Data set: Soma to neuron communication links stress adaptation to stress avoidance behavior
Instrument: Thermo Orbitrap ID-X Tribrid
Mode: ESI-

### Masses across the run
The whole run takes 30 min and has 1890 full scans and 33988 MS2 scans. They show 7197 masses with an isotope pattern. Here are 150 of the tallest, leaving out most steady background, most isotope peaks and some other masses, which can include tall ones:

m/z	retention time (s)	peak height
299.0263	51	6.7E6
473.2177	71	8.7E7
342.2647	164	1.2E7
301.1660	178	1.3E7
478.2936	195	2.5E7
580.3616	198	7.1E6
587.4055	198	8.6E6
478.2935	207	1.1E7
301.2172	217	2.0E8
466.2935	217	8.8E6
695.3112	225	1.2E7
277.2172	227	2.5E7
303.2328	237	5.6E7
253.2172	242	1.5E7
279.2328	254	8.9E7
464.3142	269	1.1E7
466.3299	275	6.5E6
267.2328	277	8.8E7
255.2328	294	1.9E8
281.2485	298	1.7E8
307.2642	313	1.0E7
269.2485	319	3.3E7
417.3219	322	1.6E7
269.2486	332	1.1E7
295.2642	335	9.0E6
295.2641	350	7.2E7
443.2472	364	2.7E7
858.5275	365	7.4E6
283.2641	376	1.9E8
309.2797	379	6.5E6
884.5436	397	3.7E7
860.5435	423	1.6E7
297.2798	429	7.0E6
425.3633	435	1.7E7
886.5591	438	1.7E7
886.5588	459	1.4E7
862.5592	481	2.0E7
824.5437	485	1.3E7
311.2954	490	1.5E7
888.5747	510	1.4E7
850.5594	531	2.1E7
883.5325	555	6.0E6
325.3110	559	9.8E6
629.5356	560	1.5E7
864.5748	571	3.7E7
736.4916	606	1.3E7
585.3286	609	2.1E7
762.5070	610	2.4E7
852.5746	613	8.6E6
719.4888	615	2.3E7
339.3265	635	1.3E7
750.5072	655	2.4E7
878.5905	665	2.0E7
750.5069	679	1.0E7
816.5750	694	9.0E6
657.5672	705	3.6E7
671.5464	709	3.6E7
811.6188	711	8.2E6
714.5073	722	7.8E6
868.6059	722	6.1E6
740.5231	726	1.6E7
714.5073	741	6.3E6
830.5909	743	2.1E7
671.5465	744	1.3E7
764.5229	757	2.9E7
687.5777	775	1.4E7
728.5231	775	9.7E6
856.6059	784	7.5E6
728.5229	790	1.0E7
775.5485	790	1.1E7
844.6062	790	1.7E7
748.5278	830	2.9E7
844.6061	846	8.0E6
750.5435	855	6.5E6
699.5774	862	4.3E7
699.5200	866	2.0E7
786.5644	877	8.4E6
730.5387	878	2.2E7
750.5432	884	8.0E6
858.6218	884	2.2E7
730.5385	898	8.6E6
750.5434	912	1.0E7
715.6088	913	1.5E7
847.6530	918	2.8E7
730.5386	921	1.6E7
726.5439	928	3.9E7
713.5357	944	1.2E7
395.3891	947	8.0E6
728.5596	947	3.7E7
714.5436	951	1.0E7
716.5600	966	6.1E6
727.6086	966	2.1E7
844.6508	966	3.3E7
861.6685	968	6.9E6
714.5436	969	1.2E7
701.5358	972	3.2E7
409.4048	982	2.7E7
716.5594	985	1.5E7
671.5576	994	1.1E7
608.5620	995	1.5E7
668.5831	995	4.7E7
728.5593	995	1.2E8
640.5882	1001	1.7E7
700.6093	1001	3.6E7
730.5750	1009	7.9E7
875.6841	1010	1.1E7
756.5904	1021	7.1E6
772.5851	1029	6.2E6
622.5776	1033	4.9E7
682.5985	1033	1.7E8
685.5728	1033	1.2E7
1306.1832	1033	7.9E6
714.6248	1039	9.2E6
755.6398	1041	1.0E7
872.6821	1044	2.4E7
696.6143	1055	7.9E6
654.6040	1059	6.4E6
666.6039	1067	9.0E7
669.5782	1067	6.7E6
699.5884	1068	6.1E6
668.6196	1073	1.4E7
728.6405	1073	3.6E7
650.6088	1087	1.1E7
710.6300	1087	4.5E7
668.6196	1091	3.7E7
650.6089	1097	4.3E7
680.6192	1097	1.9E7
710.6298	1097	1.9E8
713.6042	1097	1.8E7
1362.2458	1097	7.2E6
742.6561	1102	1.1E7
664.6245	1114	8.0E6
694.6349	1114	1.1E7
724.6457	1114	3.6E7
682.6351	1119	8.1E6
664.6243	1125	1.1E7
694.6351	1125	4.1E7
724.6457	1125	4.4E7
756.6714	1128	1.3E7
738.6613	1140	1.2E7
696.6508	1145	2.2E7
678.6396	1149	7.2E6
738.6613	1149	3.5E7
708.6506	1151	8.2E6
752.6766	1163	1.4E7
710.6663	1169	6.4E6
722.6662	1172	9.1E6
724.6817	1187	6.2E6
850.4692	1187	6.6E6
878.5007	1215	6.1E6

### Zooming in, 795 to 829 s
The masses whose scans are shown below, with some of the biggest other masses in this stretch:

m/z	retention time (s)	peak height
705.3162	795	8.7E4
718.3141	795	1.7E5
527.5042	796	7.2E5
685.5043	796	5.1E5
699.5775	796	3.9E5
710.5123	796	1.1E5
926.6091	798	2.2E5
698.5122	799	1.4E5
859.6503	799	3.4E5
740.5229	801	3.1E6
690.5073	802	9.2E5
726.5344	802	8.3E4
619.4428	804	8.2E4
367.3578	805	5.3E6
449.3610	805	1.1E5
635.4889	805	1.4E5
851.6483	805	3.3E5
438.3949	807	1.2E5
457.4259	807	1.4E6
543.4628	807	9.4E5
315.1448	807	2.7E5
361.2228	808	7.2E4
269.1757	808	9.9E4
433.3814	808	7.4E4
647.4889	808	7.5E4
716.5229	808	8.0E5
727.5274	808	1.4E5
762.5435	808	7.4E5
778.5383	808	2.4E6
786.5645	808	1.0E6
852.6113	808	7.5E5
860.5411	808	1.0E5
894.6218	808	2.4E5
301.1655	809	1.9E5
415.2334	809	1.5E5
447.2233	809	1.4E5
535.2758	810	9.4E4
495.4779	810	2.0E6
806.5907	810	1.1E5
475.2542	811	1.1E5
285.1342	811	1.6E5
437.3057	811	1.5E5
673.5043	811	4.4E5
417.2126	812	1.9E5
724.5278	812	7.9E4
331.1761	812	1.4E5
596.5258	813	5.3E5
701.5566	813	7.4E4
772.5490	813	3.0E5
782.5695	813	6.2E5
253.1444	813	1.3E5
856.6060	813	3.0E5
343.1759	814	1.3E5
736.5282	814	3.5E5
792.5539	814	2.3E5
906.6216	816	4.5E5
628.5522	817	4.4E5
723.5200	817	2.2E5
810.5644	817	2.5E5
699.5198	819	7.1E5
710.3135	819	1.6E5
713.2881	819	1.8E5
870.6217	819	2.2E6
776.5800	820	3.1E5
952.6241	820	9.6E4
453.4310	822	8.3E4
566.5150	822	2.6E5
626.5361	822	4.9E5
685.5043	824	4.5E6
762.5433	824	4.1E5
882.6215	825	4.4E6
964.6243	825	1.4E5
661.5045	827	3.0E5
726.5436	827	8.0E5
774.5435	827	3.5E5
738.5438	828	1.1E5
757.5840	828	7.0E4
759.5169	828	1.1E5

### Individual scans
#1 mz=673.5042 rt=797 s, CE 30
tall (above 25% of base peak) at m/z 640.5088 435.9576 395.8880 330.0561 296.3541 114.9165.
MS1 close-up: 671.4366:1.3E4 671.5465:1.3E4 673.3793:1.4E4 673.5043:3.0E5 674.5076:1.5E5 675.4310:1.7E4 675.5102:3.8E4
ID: Likely inorganic or metal-containing ion.

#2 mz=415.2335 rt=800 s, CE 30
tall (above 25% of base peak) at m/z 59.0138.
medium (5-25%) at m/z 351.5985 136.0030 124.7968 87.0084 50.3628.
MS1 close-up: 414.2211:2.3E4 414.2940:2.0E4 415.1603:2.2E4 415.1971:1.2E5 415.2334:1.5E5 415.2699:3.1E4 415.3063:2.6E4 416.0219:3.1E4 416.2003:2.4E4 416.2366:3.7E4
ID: Best ion formula, uncertain: C21H35O8-. The spectrum may be mixed.
Annotated peaks: m/z 59.0138 C2H3O2- | m/z 87.0084 C3H3O3-

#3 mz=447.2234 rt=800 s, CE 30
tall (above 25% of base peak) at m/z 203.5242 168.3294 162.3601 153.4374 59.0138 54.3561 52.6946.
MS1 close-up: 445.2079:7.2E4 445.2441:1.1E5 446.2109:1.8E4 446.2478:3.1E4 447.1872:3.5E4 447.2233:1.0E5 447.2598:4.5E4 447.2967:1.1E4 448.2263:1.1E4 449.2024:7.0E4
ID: Best ion formula, uncertain: C21H35O10-. This scan alone may not settle the call. Much of the strong signal is not assigned to this ion.

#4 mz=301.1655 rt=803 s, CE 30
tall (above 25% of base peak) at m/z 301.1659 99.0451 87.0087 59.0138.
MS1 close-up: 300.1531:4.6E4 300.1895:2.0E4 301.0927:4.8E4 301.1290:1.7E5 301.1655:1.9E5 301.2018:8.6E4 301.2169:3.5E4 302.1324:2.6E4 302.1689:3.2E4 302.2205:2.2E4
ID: Ion formula C15H25O6-; adduct and structure open.
Annotated peaks: m/z 59.0138 C2H3O2- | m/z 87.0087 C3H3O3- | m/z 99.0451 C5H7O2- | m/z 301.1659 C15H25O6- (precursor)

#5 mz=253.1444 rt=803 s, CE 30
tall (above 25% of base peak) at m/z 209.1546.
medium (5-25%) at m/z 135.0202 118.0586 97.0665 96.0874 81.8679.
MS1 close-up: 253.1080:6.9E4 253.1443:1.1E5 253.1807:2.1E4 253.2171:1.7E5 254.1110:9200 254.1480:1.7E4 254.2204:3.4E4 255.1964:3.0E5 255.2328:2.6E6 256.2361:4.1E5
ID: Likely formula C14H22O4 ([M-H]-, ion C14H21O4-).
Annotated peaks: m/z 97.0665 C6H9O- | m/z 209.1546 C13H21O2- loss of CO2
Ranked candidates for C14H22O4 [M-H]-: 29% C=C1C(=O)OC(CCCCCCCC)C1C(=O)O | 4% 4-methyl-2-octyl-5-oxo-2H-furan-3-carboxylic acid, CCCCCCCCC1OC(=O)C(C)=C1C(=O)O | 67% none of these

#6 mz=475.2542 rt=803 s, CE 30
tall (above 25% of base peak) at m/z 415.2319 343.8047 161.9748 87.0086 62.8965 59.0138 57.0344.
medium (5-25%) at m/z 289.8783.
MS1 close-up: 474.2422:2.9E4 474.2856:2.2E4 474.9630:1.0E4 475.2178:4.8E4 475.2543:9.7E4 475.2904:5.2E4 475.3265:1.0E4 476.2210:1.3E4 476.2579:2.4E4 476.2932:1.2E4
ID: Ion formula C23H39O10-; adduct and structure open.
Annotated peaks: m/z 57.0344 C3H5O- | m/z 59.0138 C2H3O2- | m/z 87.0086 C3H3O3-

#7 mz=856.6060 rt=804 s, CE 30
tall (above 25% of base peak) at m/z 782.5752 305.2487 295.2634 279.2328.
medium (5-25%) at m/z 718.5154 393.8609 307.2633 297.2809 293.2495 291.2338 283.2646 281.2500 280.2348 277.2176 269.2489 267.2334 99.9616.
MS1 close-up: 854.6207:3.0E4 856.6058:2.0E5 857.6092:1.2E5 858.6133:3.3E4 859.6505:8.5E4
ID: Likely formula C45H84NO8P ([M+CH3COO]-, ion C47H87NO10P-).
Annotated peaks: m/z 267.2334 C17H31O2- | m/z 269.2489 C17H33O2- | m/z 277.2176 C18H29O2- | m/z 279.2328 C18H31O2- | m/z 283.2646 C18H35O2- | m/z 291.2338 C19H31O2- | m/z 293.2495 C19H33O2- | m/z 295.2634 C19H35O2- | m/z 305.2487 C20H33O2- | m/z 307.2633 C20H35O2-

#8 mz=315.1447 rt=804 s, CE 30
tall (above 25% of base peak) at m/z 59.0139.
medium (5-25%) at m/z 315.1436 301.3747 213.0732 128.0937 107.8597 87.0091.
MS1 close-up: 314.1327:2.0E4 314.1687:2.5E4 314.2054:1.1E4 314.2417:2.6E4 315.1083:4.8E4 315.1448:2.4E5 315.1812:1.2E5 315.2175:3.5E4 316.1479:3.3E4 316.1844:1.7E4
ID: Ion formula C15H23O7-; adduct and structure open. This scan alone may not settle the call.
Annotated peaks: m/z 59.0139 C2H3O2- | m/z 87.0091 C3H3O3- | m/z 315.1436 C15H23O7- (precursor)

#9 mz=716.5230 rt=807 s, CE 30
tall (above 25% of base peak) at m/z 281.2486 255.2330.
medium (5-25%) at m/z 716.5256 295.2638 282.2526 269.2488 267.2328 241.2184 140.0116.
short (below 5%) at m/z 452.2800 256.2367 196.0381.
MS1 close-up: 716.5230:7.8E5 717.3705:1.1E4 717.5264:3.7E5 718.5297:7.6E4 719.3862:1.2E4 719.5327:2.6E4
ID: PE 16:0_18:1, C39H76NO8P, [M-H]-; phosphatidylethanolamine by its class-specific fragments.
Annotated peaks: m/z 140.0116 C2H7NO4P- | m/z 196.0381 C5H11NO5P- | m/z 255.2330 C16H31O2- | m/z 267.2328 C17H31O2- | m/z 269.2488 C17H33O2- | m/z 281.2486 C18H33O2- | m/z 295.2638 C19H35O2- | m/z 716.5256 C39H75NO8P- (precursor)

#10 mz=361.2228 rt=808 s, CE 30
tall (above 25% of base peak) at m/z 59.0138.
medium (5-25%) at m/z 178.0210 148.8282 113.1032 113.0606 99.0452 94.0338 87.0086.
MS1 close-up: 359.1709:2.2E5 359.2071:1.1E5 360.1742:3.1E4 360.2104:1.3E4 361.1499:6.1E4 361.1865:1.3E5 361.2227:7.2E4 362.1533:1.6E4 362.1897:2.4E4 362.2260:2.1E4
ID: Ion formula C18H33O7-; adduct and structure open.
Annotated peaks: m/z 59.0138 C2H3O2- | m/z 87.0086 C3H3O3- | m/z 99.0452 C5H7O2- | m/z 113.0606 C6H9O2-

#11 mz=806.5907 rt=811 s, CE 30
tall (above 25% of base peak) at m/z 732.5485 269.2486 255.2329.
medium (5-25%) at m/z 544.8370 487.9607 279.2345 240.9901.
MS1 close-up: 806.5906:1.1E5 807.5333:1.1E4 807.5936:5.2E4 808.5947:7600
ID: [M+CH3COO]- of PC 33:0, C41H82NO8P.
Annotated peaks: m/z 240.9901 C9H6O6P- | m/z 255.2329 C16H31O2- | m/z 269.2486 C17H33O2-

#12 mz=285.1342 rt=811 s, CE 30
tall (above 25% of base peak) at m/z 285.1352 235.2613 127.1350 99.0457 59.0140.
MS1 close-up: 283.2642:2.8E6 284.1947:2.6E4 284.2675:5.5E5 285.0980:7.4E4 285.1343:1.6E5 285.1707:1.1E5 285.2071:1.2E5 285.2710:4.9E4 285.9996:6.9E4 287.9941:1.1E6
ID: Best ion formula, uncertain: C14H21O6-. The spectrum may be mixed.
Annotated peaks: m/z 59.0140 C2H3O2- | m/z 99.0457 C5H7O2- | m/z 285.1352 C14H21O6- (precursor)

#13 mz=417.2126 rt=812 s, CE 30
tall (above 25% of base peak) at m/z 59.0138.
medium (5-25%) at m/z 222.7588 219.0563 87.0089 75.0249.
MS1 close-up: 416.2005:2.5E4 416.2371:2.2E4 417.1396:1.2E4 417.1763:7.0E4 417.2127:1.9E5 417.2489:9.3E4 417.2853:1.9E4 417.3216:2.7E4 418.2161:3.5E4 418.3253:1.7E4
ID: Best ion formula, uncertain: C20H33O9-. The spectrum may be mixed.
Annotated peaks: m/z 59.0138 C2H3O2- | m/z 87.0089 C3H3O3-

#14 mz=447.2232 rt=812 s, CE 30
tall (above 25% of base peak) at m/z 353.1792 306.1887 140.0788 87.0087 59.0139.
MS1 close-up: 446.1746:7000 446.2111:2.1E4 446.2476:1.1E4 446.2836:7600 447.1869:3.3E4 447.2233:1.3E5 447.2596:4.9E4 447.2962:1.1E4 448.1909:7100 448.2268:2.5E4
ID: Best ion formula, uncertain: C21H35O10-.
Annotated peaks: m/z 59.0139 C2H3O2- | m/z 87.0087 C3H3O3-

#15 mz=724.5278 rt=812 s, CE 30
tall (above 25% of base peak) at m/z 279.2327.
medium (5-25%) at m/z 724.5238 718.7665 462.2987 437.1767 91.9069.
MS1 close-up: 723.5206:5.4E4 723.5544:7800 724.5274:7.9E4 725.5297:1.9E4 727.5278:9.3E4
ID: Likely formula C41H76NO7P ([M-H]-, ion C41H75NO7P-).
Annotated peaks: m/z 279.2327 C18H31O2- | m/z 462.2987 C23H45NO6P- | m/z 724.5238 C41H75NO7P- (precursor)

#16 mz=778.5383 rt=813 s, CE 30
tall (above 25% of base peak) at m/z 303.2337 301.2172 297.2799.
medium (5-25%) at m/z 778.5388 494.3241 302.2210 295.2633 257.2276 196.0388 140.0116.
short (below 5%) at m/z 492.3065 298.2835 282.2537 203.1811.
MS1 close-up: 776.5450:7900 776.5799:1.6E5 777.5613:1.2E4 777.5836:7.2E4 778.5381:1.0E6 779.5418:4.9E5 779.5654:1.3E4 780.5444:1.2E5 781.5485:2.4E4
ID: Lipid: PE 19:0_20:5 (C44H78NO8P, [M-H]-).
Annotated peaks: m/z 140.0116 C2H7NO4P- | m/z 196.0388 C5H11NO5P- | m/z 257.2276 C19H29- | m/z 295.2633 C19H35O2- | m/z 297.2799 C19H37O2- | m/z 301.2172 C20H29O2- | m/z 303.2337 C20H31O2- | m/z 494.3241 C24H49NO7P- | m/z 778.5388 C44H77NO8P- (precursor)

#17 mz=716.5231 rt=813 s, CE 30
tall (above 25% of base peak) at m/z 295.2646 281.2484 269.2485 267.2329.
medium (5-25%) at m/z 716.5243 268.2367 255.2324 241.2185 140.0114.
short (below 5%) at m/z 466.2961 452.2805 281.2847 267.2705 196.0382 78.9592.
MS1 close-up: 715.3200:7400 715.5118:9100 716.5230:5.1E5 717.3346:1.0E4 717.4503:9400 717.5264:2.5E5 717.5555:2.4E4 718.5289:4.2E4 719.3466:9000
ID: [M-H]- of PE 34:1, C39H76NO8P (rule-based lipid annotation). Sum composition; the individual chains are not resolved.
Annotated peaks: m/z 140.0114 C2H7NO4P- | m/z 255.2324 C16H31O2- | m/z 267.2329 C17H31O2- | m/z 269.2485 C17H33O2- | m/z 281.2484 C18H33O2- | m/z 295.2646 C19H35O2- | m/z 716.5243 C39H75NO8P- (precursor)

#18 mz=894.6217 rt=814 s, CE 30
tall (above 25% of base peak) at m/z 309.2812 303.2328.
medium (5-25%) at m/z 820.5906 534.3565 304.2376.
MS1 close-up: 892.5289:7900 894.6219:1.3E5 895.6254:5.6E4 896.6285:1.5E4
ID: [M+CH3COO]- of PC 20:1_20:4, C48H86NO8P (rule-based lipid annotation).
Annotated peaks: m/z 303.2328 C20H31O2- | m/z 534.3565 C27H53NO7P-

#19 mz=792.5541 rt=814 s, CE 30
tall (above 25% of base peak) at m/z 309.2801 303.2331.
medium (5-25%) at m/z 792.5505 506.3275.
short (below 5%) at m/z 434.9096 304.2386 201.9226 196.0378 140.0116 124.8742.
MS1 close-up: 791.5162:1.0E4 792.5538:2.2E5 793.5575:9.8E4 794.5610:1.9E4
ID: [M-H]- of PE 20:1_20:4, C45H80NO8P (rule-based lipid annotation).
Annotated peaks: m/z 196.0378 C5H11NO5P- | m/z 303.2331 C20H31O2- | m/z 309.2801 C20H37O2- | m/z 792.5505 C45H79NO8P- (precursor)

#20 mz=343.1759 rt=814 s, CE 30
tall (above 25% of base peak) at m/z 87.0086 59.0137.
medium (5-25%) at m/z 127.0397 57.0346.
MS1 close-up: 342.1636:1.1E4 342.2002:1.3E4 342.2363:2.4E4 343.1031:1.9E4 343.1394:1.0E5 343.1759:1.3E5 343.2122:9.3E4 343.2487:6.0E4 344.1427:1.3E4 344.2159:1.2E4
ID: Ion formula C17H27O7-; adduct and structure open.
Annotated peaks: m/z 57.0346 C3H5O- | m/z 59.0137 C2H3O2- | m/z 87.0086 C3H3O3- | m/z 127.0397 C6H7O3-

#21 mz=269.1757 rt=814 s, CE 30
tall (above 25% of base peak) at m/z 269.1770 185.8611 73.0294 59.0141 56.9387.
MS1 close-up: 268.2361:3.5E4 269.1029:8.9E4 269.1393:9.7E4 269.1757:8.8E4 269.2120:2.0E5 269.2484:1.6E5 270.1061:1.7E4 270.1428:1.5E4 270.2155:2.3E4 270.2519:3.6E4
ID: Ion formula C15H25O4-; adduct and structure open.
Annotated peaks: m/z 59.0141 C2H3O2- | m/z 73.0294 C3H5O2- | m/z 269.1770 C15H25O4- (precursor)

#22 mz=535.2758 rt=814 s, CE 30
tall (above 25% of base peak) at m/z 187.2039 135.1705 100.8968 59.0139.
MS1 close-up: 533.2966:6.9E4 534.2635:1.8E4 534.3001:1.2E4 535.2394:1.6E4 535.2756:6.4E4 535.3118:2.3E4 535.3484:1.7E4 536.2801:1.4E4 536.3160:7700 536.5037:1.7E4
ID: Best ion formula, uncertain: C25H43O12-. Another ion of the same compound would help confirm this. Much of the strong signal is not assigned to this ion.

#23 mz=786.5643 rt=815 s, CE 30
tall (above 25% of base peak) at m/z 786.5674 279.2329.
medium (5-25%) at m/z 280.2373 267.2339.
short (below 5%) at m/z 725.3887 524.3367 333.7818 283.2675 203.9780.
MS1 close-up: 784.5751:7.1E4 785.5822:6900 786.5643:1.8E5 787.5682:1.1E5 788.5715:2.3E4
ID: Likely formula C43H82NO9P ([M-H]-, ion C43H81NO9P-).
Annotated peaks: m/z 279.2329 C18H31O2- | m/z 786.5674 C43H81NO9P- (precursor)

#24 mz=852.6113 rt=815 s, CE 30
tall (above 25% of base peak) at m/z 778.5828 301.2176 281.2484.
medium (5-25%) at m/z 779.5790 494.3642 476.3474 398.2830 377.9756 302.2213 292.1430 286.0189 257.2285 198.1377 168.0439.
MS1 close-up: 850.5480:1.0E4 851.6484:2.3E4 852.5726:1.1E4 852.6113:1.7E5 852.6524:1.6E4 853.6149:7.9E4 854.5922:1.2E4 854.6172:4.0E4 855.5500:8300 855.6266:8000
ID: Ion formula C48H87NO9P-; adduct and structure open.
Annotated peaks: m/z 168.0439 C4H11NO4P- | m/z 281.2484 C18H33O2- | m/z 301.2176 C20H29O2- | m/z 398.2830 C22H41NO3P-

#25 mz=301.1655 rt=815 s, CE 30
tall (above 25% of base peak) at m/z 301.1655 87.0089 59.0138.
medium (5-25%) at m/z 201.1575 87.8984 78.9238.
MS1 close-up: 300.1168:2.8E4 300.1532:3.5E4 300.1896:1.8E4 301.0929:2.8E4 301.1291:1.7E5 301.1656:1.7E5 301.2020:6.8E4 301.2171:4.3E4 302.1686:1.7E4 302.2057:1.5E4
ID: Ion formula C15H25O6-; adduct and structure open.
Annotated peaks: m/z 59.0138 C2H3O2- | m/z 87.0089 C3H3O3- | m/z 301.1655 C15H25O6- (precursor)

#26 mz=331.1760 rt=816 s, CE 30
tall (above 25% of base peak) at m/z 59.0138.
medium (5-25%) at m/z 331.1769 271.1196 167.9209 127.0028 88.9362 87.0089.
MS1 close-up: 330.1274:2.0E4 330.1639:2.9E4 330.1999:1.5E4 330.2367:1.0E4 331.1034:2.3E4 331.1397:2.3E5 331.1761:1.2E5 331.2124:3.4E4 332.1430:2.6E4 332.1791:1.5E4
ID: Ion formula C16H27O7-; adduct and structure open.
Annotated peaks: m/z 59.0138 C2H3O2- | m/z 87.0089 C3H3O3- | m/z 127.0028 C5H3O4- | m/z 271.1196 C13H19O6- loss of C3H8O | m/z 331.1769 C16H27O7- (precursor)

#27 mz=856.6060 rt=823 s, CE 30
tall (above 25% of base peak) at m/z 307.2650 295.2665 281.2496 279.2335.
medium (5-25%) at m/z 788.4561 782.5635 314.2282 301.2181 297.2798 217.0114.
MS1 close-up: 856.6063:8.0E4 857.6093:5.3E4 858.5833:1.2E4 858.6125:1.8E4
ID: Likely formula C46H86NO8P ([M+HCOO]-, ion C47H87NO10P-).

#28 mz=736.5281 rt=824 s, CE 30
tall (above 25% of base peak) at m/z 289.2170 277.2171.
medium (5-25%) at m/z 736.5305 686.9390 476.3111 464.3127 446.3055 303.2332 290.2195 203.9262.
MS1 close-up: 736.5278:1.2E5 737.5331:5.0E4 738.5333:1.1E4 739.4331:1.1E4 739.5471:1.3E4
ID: Best ion formula, uncertain: C42H75NO7P-. Likely class: Glycerophospholipids.
Annotated peaks: m/z 277.2171 C18H29O2- | m/z 289.2170 C19H29O2- | m/z 303.2332 C20H31O2- | m/z 736.5305 C42H75NO7P- (precursor)

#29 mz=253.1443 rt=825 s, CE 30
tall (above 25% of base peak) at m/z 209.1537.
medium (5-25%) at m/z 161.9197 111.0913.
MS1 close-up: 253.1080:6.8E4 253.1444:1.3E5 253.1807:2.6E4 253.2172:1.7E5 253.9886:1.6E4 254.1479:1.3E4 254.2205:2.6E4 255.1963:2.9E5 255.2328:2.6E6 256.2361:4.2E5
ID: Likely formula C14H22O4 ([M-H]-, ion C14H21O4-). The spectrum may be mixed.
Annotated peaks: m/z 209.1537 C13H21O2- loss of CO2
Ranked candidates for C14H22O4 [M-H]-: 26% C=C1C(=O)OC(CCCCCCCC)C1C(=O)O | 3% 4-methyl-2-octyl-5-oxo-2H-furan-3-carboxylic acid, CCCCCCCCC1OC(=O)C(C)=C1C(=O)O | 71% none of these

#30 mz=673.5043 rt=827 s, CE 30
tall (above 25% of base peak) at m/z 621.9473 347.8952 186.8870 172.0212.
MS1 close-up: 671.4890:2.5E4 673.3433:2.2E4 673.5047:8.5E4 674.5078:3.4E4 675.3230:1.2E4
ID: Likely inorganic or metal-containing ion.

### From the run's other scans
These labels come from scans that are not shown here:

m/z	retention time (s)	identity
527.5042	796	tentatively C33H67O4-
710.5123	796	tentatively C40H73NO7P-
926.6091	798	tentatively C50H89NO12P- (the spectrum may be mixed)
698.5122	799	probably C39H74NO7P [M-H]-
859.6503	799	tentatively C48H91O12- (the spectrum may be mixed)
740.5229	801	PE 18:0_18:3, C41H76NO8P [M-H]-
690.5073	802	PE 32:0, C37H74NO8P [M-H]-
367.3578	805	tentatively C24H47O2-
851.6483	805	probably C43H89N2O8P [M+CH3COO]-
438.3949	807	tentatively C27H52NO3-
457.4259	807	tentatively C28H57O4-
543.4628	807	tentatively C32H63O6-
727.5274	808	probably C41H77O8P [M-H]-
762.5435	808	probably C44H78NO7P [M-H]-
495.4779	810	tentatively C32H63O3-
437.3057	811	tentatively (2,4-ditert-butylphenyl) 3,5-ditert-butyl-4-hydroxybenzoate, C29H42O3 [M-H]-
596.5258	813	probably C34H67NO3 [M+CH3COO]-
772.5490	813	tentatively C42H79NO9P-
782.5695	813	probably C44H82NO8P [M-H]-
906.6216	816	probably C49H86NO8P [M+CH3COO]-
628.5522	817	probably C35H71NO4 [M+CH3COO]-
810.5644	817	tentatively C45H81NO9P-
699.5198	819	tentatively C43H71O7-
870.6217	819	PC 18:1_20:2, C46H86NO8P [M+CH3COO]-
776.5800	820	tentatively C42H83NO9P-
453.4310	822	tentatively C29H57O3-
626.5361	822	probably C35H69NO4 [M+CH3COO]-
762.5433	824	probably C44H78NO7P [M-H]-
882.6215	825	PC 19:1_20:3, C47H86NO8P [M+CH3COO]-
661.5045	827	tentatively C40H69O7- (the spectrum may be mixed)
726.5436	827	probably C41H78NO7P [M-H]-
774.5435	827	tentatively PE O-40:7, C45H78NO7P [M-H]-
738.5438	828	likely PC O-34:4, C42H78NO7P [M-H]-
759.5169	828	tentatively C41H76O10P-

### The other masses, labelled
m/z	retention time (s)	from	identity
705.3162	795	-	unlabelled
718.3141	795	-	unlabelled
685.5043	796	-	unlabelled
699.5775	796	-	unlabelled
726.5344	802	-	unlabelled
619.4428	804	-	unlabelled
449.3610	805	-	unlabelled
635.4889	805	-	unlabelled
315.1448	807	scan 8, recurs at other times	probably C15H23O7- (perhaps background, or a peak's tail)
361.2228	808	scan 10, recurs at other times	C18H33O7- (perhaps background, or a peak's tail)
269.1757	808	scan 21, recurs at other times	C15H25O4- (perhaps background, or a peak's tail)
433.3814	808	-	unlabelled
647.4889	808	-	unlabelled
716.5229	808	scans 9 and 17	PE 16:0_18:1, C39H76NO8P [M-H]-
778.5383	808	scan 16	PE 19:0_20:5, C44H78NO8P [M-H]-
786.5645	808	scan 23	probably C43H82NO9P [M-H]-
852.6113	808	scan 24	C48H87NO9P-
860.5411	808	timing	probably [M-H+CH3COONa]- of the molecule that gives 778.5383 (PE 19:0_20:5)
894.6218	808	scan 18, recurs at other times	PC 20:1_20:4, C48H86NO8P [M+CH3COO]- (perhaps background, or a peak's tail)
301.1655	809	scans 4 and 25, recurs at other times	C15H25O6- (perhaps background, or a peak's tail)
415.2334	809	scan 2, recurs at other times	tentatively C21H35O8- (the spectrum may be mixed) (perhaps background, or a peak's tail)
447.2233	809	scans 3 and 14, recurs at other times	tentatively C21H35O10- (the spectrum may be mixed) (perhaps background, or a peak's tail)
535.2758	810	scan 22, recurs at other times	tentatively C25H43O12- (the spectrum may be mixed) (perhaps background, or a peak's tail)
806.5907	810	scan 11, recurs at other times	PC 33:0, C41H82NO8P [M+CH3COO]- (perhaps background, or a peak's tail)
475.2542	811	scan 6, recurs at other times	C23H39O10- (perhaps background, or a peak's tail)
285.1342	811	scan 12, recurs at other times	tentatively C14H21O6- (the spectrum may be mixed) (perhaps background, or a peak's tail)
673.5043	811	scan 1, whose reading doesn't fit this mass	unlabelled
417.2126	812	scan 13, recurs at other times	tentatively C20H33O9- (the spectrum may be mixed) (perhaps background, or a peak's tail)
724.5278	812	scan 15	probably C41H76NO7P [M-H]-
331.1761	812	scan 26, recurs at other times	C16H27O7- (perhaps background, or a peak's tail)
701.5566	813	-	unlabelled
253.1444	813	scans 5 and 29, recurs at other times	probably C14H22O4 [M-H]- (perhaps background, or a peak's tail)
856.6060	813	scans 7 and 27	probably C45H84NO8P [M+CH3COO]-
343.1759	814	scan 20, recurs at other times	C17H27O7- (perhaps background, or a peak's tail)
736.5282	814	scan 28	tentatively C42H75NO7P-
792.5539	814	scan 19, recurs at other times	PE 20:1_20:4, C45H80NO8P [M-H]- (perhaps background, or a peak's tail)
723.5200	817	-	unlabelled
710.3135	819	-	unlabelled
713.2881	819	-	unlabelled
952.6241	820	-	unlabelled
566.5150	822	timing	probably [M-H]- of the molecule that gives 626.5361 (C35H69NO4)
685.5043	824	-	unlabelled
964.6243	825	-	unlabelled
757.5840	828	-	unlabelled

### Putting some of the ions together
- At 808 s, 2 masses probably come from one molecule, PE 19:0_20:5 (C44H78NO8P): 778.5383 [M-H]- and 860.5411 [M-H+CH3COONa]-.
- At 822 s, 2 masses probably come from one molecule, C35H69NO4: 626.5361 [M+CH3COO]- and 566.5150 [M-H]-.